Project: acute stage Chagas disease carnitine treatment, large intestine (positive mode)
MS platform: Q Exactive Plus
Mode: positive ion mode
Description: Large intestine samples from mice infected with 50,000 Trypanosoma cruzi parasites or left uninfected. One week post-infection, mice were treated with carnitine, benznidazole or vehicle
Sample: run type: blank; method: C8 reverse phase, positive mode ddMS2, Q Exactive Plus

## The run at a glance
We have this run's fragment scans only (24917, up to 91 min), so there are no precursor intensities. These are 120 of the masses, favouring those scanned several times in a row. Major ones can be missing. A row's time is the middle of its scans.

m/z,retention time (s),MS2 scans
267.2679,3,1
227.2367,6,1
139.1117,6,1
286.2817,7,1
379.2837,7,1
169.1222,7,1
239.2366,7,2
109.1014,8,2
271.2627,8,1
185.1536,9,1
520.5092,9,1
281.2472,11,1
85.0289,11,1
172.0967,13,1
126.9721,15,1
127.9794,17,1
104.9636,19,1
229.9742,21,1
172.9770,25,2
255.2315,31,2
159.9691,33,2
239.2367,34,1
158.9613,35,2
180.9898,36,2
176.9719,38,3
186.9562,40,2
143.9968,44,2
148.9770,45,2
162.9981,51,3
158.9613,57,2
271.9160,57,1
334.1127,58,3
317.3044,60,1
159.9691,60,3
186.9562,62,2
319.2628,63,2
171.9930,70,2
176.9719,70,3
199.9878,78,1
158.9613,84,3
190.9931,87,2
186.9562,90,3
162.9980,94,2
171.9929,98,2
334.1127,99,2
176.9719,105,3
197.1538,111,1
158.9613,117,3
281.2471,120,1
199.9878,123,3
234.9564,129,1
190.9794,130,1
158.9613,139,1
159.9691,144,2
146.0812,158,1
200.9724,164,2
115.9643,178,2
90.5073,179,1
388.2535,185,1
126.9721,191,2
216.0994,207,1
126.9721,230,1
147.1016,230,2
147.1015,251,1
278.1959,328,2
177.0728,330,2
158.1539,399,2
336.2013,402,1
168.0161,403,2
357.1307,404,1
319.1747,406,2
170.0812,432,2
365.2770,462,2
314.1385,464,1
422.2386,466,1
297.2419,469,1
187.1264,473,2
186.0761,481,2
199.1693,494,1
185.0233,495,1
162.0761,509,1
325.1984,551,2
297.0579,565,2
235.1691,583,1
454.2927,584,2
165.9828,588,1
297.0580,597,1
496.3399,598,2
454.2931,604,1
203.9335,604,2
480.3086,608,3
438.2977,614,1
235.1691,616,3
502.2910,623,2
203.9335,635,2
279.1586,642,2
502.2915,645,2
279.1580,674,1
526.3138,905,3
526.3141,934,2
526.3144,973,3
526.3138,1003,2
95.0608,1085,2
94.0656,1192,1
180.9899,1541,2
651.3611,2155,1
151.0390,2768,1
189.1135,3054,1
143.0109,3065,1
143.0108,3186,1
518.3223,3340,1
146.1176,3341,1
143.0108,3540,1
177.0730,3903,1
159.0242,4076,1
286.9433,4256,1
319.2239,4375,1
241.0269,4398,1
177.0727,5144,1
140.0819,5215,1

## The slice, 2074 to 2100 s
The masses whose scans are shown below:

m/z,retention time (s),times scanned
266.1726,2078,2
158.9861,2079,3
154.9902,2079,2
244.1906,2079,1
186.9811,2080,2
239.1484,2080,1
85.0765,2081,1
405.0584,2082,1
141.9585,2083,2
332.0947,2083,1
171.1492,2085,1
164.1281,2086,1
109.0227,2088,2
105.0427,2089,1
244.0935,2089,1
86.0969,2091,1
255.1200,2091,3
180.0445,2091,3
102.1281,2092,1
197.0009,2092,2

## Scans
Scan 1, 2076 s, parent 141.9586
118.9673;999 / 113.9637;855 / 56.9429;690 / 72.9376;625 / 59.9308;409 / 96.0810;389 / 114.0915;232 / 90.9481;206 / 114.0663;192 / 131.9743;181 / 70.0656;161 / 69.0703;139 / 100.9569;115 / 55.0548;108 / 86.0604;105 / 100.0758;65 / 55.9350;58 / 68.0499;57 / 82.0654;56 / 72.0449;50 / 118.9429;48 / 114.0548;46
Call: Reads as inorganic or metal-containing ion.

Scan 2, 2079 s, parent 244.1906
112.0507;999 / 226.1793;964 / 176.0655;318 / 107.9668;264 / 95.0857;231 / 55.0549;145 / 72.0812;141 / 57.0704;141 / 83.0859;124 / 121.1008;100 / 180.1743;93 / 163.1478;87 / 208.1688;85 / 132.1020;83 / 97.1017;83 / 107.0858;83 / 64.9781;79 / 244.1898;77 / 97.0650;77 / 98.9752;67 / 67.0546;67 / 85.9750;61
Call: Composition C13H26NO3+; not identified further.
Peaks: 244.1898: C13H26NO3+ (precursor) | 226.1793: C13H24NO2+ | 208.1688: C13H22NO+ | 180.1743: C12H22N+ | 163.1478: C12H19+ | 132.1020: C6H14NO2+ | 121.1008: C9H13+ | 107.0858: C8H11+ | 97.1017: C7H13+ | 97.0650: C6H9O+ | 95.0857: C7H11+ | 83.0859: C6H11+ | 72.0812: C4H10N+ | 67.0546: C5H7+ | 57.0704: C4H9+ | 55.0549: C4H7+

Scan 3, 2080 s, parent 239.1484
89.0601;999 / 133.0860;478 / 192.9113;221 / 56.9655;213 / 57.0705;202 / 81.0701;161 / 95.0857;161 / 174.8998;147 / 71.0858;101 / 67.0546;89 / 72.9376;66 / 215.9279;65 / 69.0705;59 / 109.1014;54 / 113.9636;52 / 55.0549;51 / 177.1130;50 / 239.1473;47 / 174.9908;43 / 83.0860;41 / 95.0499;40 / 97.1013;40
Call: [M+H]+ of C10H22O6; probably pentaethylene glycol, OCCOCCOCCOCCOCCO or a near isomer. Class: Organooxygen compounds.
Peaks: 239.1473: C10H23O6+ (precursor) | 177.1130: C8H17O4+ | 133.0860: C6H13O3+ | 109.1014: C8H13+ | 97.1013: C7H13+ | 95.0857: C7H11+ | 95.0499: C6H7O+ | 89.0601: C4H9O2+ | 83.0860: C6H11+ | 81.0701: C6H9+ | 71.0858: C5H11+ | 69.0705: C5H9+ | 67.0546: C5H7+ | 57.0705: C4H9+ | 55.0549: C4H7+
Possible structures for C10H22O6 [M+H]+ (probability): pentaethylene glycol, OCCOCCOCCOCCOCCO, p=43% | something else, p=57%

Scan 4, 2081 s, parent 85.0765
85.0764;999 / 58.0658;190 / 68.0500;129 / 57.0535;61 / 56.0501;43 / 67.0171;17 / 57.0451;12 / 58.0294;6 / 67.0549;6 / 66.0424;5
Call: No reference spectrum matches. No confident formula. Neutral losses: NH3 to 68.0500, HCN to 58.0658. Fragments with one fitting formula: 68.0500 C4H6N+, 57.0451 C2H5N2+.

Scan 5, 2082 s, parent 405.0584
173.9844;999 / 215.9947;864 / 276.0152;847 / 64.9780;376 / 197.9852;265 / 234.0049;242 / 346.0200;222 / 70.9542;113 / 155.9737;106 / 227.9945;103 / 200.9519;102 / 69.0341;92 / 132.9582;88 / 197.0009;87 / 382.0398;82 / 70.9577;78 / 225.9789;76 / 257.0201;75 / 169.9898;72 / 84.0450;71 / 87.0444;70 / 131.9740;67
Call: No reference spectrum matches. No confident formula. Neutral losses: C5H7NO3 to 276.0152. Fragments with one fitting formula: 87.0444 C4H7O2+.

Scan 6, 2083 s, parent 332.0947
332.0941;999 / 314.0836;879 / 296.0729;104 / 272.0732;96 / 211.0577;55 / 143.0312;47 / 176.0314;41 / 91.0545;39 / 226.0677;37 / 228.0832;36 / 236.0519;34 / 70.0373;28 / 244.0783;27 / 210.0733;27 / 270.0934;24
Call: Composition C11H19NNaO9+; not identified further.

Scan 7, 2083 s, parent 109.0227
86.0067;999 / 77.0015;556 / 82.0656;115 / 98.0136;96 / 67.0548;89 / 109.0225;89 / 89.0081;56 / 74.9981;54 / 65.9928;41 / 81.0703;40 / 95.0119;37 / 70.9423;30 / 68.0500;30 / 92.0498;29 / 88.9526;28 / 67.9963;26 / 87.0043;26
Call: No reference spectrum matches. No confident formula.

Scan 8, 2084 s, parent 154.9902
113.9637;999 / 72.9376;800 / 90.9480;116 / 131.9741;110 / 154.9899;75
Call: Reads as inorganic or metal-containing ion.

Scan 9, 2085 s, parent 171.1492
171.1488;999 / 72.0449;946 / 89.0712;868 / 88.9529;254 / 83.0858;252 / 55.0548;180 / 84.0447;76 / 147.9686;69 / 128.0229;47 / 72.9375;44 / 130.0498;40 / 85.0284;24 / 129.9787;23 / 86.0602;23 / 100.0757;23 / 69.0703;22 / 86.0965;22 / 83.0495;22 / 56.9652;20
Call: [M+H]+ of C9H18N2O; best candidate, uncertain: 3-Cyclohexyl-1,1-dimethylurea, CN(C)C(=O)NC1CCCCC1.
Peaks: 171.1488: C9H19N2O+ (precursor) | 89.0712: C3H9N2O+ | 84.0447: C4H6NO+ | 83.0858: C6H11+ | 72.0449: C3H6NO+ | 55.0548: C4H7+
Possible structures for C9H18N2O [M+H]+ (probability): 3-Cyclohexyl-1,1-dimethylurea, CN(C)C(=O)NC1CCCCC1, p=56% | something else, p=44%

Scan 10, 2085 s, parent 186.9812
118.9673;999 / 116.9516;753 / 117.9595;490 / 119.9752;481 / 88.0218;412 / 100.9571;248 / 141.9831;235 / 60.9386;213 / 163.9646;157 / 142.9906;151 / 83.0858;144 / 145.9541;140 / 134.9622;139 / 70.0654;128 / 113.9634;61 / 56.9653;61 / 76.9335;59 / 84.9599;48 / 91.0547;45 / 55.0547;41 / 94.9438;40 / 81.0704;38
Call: Reads as inorganic or metal-containing ion.

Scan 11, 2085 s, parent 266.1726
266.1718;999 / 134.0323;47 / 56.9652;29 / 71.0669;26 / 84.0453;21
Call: Composition C13H25NNaO3+; not identified further. Another ion of the same compound would help confirm this.

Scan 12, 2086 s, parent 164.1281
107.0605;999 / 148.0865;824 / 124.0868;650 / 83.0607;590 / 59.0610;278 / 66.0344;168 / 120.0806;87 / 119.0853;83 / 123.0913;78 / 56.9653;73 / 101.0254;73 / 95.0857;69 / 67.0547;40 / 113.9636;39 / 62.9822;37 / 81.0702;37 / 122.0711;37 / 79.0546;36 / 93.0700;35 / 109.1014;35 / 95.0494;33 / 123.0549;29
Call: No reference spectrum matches. No confident formula.

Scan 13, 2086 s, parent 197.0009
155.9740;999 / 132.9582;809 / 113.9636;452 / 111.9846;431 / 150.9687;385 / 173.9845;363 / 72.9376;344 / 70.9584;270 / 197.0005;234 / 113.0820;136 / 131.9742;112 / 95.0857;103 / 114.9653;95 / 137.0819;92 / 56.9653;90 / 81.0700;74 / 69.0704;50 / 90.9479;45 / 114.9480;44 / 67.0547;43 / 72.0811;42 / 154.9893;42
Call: Reads as inorganic or metal-containing ion.

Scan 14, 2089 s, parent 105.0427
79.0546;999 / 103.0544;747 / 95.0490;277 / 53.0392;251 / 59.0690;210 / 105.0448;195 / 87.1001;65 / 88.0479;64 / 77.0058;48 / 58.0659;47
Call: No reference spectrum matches. No confident formula.

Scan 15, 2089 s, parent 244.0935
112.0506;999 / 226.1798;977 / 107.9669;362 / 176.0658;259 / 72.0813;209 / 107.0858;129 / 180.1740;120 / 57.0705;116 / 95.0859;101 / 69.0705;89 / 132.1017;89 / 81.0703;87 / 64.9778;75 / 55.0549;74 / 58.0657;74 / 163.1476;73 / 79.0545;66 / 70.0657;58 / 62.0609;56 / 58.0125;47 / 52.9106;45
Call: Tentative composition C12H15NNaO3+. Another ion of the same compound would help confirm this.

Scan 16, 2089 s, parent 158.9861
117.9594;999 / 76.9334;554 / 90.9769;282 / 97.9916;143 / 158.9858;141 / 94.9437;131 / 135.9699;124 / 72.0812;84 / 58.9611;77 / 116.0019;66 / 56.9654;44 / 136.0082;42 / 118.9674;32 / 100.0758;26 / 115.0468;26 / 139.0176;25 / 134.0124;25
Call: Reads as inorganic or metal-containing ion. This scan alone may not settle the call.

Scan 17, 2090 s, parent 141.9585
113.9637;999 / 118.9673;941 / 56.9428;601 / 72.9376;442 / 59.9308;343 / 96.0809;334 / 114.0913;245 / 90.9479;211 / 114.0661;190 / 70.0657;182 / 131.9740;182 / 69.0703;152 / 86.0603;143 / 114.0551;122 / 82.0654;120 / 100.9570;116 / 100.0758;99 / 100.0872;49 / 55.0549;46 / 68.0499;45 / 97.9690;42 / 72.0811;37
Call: Reads as inorganic or metal-containing ion.

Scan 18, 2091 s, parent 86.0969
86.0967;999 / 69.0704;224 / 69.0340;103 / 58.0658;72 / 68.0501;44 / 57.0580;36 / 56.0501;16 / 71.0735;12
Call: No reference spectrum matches. No confident formula. Neutral losses: NH3 to 69.0704, C2H4 to 58.0658. Fragments with one fitting formula: 69.0704 C5H9+.

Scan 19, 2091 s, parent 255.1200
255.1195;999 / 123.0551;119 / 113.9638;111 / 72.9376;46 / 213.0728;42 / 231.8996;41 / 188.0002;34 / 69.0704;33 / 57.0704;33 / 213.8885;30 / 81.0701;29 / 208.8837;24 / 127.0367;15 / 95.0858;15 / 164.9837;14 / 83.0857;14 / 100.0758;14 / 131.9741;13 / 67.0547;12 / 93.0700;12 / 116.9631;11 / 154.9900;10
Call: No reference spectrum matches. No confident formula. Neutral losses: C3H6 to 213.0728. Fragments with one fitting formula: 123.0551 C6H7N2O+, 100.0758 C5H10NO+, 95.0858 C7H11+, 93.0700 C7H9+, 83.0857 C6H11+, 81.0701 C6H9+, 69.0704 C5H9+, 67.0547 C5H7+, 57.0704 C4H9+.

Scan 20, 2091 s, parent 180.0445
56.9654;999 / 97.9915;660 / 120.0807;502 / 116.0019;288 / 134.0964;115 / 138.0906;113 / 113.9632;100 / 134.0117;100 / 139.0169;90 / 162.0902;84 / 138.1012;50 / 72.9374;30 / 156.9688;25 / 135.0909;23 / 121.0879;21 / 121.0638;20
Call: Reads as calcium adduct ion (CaC6H10N3O+).

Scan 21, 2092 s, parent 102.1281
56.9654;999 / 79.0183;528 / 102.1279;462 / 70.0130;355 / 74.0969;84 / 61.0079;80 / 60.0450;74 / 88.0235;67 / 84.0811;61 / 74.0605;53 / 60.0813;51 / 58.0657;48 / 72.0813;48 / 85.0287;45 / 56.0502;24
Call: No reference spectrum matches. No confident formula. Fragments with one fitting formula: 74.0969 C4H12N+, 60.0813 C3H10N+.

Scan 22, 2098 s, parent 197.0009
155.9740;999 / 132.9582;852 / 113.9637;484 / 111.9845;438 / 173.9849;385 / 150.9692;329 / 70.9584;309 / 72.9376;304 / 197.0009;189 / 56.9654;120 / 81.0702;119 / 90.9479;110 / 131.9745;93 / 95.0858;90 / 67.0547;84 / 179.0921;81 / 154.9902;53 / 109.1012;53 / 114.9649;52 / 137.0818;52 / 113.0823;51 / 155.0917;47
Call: Reads as inorganic or metal-containing ion.

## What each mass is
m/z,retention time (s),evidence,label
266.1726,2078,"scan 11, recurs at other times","probably C13H25NNaO3+ (perhaps background, or a peak's tail)"
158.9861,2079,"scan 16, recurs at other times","probably an inorganic or metal-containing ion (perhaps background, or a peak's tail)"
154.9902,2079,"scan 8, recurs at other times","probably an inorganic or metal-containing ion (perhaps background, or a peak's tail)"
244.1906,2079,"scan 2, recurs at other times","C13H26NO3+ (perhaps background, or a peak's tail)"
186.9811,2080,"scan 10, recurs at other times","probably an inorganic or metal-containing ion (perhaps background, or a peak's tail)"
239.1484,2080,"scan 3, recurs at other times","likely pentaethylene glycol or an isomer, C10H22O6 [M+H]+, usually a lab contaminant (perhaps background, or a peak's tail)"
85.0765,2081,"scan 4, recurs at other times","unknown (perhaps background, or a peak's tail)"
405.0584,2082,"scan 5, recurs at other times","unknown (perhaps background, or a peak's tail)"
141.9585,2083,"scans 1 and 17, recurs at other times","probably an inorganic or metal-containing ion (perhaps background, or a peak's tail)"
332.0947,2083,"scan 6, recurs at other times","probably C11H19NNaO9+ (perhaps background, or a peak's tail)"
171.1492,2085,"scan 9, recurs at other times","tentatively 3-Cyclohexyl-1,1-dimethylurea, C9H18N2O [M+H]+ (perhaps background, or a peak's tail)"
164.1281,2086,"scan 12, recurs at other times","unknown (perhaps background, or a peak's tail)"
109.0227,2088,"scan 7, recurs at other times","unknown (perhaps background, or a peak's tail)"
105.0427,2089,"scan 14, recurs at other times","unknown (perhaps background, or a peak's tail)"
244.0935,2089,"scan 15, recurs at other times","tentatively C12H15NNaO3+ (perhaps background, or a peak's tail)"
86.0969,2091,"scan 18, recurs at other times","unknown (perhaps background, or a peak's tail)"
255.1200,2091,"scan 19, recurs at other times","unknown (perhaps background, or a peak's tail)"
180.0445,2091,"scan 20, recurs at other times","probably a calcium adduct ion (perhaps background, or a peak's tail)"
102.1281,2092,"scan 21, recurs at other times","unknown (perhaps background, or a peak's tail)"
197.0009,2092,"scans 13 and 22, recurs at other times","probably an inorganic or metal-containing ion (perhaps background, or a peak's tail)"